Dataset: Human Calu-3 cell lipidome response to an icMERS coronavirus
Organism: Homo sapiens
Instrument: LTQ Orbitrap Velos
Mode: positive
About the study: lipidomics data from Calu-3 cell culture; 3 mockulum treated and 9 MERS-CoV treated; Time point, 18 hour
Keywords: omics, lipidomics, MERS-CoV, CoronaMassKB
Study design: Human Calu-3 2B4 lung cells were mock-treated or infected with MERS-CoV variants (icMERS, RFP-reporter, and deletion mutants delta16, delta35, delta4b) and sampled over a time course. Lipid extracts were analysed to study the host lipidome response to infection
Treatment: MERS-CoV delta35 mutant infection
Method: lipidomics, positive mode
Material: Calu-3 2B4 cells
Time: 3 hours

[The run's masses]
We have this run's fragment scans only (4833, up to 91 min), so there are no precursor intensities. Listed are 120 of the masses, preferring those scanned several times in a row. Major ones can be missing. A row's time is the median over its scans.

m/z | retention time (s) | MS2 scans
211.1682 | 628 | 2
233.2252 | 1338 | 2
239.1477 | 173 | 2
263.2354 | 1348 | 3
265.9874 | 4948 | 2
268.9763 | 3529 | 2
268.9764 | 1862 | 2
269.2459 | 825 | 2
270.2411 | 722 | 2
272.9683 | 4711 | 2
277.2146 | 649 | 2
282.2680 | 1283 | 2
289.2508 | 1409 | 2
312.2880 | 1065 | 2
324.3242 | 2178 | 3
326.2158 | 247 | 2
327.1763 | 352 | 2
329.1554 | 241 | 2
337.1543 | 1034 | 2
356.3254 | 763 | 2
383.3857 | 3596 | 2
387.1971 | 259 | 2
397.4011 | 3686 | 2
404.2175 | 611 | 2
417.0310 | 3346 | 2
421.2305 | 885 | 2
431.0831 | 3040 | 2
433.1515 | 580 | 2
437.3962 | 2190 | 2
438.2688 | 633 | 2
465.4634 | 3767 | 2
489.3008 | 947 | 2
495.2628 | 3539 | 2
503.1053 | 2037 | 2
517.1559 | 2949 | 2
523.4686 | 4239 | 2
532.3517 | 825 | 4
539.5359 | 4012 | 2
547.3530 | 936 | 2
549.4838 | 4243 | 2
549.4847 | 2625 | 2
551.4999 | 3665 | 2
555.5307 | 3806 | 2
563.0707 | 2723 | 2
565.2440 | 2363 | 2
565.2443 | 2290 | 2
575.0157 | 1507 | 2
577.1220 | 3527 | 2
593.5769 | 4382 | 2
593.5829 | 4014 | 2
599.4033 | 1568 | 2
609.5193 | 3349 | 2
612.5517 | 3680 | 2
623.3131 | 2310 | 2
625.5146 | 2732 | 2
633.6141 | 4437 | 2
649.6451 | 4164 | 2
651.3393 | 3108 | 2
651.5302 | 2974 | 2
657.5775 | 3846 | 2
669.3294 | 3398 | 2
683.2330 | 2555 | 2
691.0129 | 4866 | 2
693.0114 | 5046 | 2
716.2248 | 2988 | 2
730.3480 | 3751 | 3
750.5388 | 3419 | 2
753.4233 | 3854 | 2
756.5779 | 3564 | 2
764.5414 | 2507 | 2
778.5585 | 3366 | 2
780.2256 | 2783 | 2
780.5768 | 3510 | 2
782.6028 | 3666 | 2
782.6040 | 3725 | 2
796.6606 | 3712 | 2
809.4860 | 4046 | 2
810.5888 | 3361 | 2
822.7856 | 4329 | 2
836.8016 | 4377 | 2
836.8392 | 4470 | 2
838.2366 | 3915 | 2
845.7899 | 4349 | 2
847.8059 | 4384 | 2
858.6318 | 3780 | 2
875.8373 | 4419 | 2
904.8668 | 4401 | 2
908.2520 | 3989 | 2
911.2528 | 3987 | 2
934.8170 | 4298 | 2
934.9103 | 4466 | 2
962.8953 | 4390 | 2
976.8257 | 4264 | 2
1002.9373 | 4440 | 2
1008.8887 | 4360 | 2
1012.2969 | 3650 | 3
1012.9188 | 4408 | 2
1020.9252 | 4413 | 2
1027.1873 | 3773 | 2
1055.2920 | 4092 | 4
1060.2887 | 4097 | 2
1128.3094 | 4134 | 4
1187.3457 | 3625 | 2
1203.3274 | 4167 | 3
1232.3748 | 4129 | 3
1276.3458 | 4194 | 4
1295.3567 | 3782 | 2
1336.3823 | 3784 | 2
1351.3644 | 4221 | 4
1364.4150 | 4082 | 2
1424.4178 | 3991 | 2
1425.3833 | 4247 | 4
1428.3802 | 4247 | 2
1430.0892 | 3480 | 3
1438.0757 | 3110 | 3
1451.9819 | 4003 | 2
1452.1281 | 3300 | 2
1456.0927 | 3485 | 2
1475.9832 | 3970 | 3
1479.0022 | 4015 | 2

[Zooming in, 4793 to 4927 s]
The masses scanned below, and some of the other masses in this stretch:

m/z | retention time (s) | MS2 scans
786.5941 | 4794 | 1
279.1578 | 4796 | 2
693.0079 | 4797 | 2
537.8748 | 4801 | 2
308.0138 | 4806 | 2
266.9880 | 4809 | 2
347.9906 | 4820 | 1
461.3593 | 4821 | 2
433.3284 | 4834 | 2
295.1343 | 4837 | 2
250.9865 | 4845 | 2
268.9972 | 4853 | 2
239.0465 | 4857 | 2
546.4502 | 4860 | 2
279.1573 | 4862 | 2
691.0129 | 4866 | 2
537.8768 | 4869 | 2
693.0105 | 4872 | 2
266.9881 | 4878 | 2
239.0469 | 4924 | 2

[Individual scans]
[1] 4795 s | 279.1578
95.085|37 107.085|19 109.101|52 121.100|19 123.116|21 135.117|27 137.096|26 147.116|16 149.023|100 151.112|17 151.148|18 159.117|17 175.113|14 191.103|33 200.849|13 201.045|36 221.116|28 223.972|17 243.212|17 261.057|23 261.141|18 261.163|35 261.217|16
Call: Tentatively Dibutyl phthalate, CCCCOC(=O)c1ccccc1C(=O)OCCCC or a related isomer (C16H22O4, [M+H]+). Estimated probability 0.52. Class: Benzene and substituted derivatives.
Possible structures for C16H22O4 [M+H]+ (probability): Dibutyl phthalate, CCCCOC(=O)c1ccccc1C(=O)OCCCC 0.09; Octyl hydrogen phthalate, CCCCCCCCOC(=O)c1ccccc1C(=O)O 0.04; not listed 0.87
Peak assignments: 221.116: C13H17O3+ (loss of C3H6O); 159.117: C12H15+ (loss of C4H8O4); 151.148: C11H19+ (loss of C5H4O4); 151.112: C10H15O+ (loss of C6H8O3); 149.023: C8H5O3+ (loss of C8H18O); 147.116: C11H15+ (loss of C5H8O4); 137.096: C9H13O+ (loss of C7H10O3); 135.117: C10H15+ (loss of C6H8O4); 123.116: C9H15+ (loss of C7H8O4); 121.100: C9H13+ (loss of C7H10O4); 109.101: C8H13+ (loss of C8H10O4); 107.085: C8H11+ (loss of C8H12O4); 95.085: C7H11+ (loss of C9H12O4)

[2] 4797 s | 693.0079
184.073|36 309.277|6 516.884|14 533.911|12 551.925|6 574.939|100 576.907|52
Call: Reads as inorganic or metal-containing ion. Estimated probability 0.80.

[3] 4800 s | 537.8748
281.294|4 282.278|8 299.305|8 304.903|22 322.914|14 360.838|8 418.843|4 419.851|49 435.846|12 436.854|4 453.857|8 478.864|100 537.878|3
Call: Reads as inorganic or metal-containing ion. Estimated probability 0.80.

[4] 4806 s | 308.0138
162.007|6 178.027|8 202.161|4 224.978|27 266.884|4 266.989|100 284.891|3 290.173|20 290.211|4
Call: Candidate ion formulas, none certain: C9H11NO9P+, score 0.18.

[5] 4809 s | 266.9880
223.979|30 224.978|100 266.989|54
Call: Reads as inorganic or metal-containing ion. Estimated probability 0.80.

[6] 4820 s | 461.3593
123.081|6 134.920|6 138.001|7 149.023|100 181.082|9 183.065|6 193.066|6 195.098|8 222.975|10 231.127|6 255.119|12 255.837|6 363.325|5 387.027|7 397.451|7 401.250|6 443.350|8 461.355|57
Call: Candidate ion formulas, none certain: C29H49O4+, score 0.73. Under C29H49O4+: fragments: 443.350 C29H47O3+, 363.325 C24H43O2+, 183.065 C9H11O4+, 149.023 C8H5O3+, 123.081 C8H11O+.

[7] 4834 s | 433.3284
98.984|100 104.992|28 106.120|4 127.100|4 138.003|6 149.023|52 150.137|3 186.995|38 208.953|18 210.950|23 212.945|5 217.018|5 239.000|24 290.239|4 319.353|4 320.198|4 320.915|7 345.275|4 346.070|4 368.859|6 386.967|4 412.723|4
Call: Best ion formula, uncertain: C27H45O4+. A better scan would help confirm this. Much of the strong signal is not assigned to this ion.

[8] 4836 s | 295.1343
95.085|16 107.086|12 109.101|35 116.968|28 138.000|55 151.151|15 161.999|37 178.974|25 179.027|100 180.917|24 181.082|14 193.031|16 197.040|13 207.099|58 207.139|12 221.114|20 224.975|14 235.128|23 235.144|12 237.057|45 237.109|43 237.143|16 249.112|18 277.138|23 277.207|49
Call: Low-mass fragments fit 109.101 C8H13+, 95.085 C7H11+.

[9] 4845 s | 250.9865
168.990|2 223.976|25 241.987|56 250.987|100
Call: Reads as inorganic or metal-containing ion. Estimated probability 0.80.

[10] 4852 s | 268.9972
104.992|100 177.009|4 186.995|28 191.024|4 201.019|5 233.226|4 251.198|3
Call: Probably not a sample metabolite as such: salt cluster ion, C6H9O6Na4+. Estimated probability 0.97.

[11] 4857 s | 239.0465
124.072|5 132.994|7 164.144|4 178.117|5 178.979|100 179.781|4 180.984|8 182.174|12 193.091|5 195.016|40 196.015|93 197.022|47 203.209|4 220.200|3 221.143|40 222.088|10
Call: Reads as inorganic or metal-containing ion. A better scan would help confirm this. Estimated probability 0.78.

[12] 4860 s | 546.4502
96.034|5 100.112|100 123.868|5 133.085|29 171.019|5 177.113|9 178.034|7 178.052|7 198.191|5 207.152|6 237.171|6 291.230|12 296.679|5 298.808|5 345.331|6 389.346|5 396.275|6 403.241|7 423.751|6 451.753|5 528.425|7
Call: Low-mass fragments fit 133.085 C6H13O3+, 100.112 C6H14N+. Candidate ion formulas, none certain: C34H60NO4+, score 0.19.

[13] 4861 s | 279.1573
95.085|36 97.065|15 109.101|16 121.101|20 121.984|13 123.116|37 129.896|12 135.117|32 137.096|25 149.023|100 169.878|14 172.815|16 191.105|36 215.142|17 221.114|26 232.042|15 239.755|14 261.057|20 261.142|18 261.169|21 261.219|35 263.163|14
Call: Precursor loses CH2O2 + H2O to 215.142. Low-mass fragments fit 137.096 C9H13O+, 135.117 C10H15+, 123.116 C9H15+, 121.101 C9H13+, 109.101 C8H13+, 97.065 C6H9O+, 95.085 C7H11+. Candidate ion formulas, none certain: C16H23O4+, score 0.21. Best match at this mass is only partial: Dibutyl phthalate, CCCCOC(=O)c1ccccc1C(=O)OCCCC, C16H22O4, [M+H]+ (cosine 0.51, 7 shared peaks).

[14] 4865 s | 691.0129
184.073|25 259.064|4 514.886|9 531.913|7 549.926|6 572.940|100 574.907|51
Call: Reads as inorganic or metal-containing ion. Estimated probability 0.80.

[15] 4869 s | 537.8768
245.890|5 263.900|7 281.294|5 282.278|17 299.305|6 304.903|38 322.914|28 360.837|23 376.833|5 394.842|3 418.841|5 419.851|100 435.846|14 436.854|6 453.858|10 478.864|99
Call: Reads as inorganic or metal-containing ion. Estimated probability 0.80.

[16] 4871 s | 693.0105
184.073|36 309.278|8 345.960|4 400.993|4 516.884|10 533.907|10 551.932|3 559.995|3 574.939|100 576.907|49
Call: Reads as inorganic or metal-containing ion. Estimated probability 0.80.

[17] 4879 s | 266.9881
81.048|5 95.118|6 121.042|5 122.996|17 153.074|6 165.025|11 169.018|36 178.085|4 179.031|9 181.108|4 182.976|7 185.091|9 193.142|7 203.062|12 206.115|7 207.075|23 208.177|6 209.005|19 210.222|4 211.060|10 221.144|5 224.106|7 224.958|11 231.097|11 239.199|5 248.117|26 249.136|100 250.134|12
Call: Reads as inorganic or metal-containing ion. A better scan would help confirm this. Estimated probability 0.78.

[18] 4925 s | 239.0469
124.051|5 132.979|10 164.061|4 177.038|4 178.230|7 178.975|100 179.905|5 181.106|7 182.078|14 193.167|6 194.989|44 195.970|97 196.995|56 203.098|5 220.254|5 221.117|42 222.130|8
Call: Reads as inorganic or metal-containing ion. A better scan would help confirm this. Estimated probability 0.78.

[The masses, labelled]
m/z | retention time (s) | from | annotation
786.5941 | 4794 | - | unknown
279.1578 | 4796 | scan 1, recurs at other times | tentatively Dibutyl phthalate or an isomer, C16H22O4 [M+H]+, usually a lab contaminant (perhaps background, or a peak's tail)
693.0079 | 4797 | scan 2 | probably an inorganic or metal-containing ion
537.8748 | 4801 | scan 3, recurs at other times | probably an inorganic or metal-containing ion (perhaps background, or a peak's tail)
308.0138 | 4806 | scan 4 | unknown
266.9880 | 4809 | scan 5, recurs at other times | probably an inorganic or metal-containing ion (perhaps background, or a peak's tail)
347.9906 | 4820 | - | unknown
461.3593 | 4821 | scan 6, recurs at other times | unknown (perhaps background, or a peak's tail)
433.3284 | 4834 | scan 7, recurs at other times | tentatively C27H45O4+ (the spectrum may be mixed) (perhaps background, or a peak's tail)
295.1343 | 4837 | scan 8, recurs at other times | unknown (perhaps background, or a peak's tail)
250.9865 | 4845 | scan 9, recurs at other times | probably an inorganic or metal-containing ion (perhaps background, or a peak's tail)
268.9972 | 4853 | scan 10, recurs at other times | probably a salt cluster ion (perhaps background, or a peak's tail)
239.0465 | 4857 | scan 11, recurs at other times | probably an inorganic or metal-containing ion (perhaps background, or a peak's tail)
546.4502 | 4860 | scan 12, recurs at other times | unknown (perhaps background, or a peak's tail)
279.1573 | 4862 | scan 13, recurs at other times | unknown (perhaps background, or a peak's tail)
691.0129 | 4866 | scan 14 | probably an inorganic or metal-containing ion
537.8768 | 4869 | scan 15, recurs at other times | probably an inorganic or metal-containing ion (perhaps background, or a peak's tail)
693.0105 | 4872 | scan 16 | probably an inorganic or metal-containing ion
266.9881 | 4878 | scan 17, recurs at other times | probably an inorganic or metal-containing ion (perhaps background, or a peak's tail)
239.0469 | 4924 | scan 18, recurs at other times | probably an inorganic or metal-containing ion (perhaps background, or a peak's tail)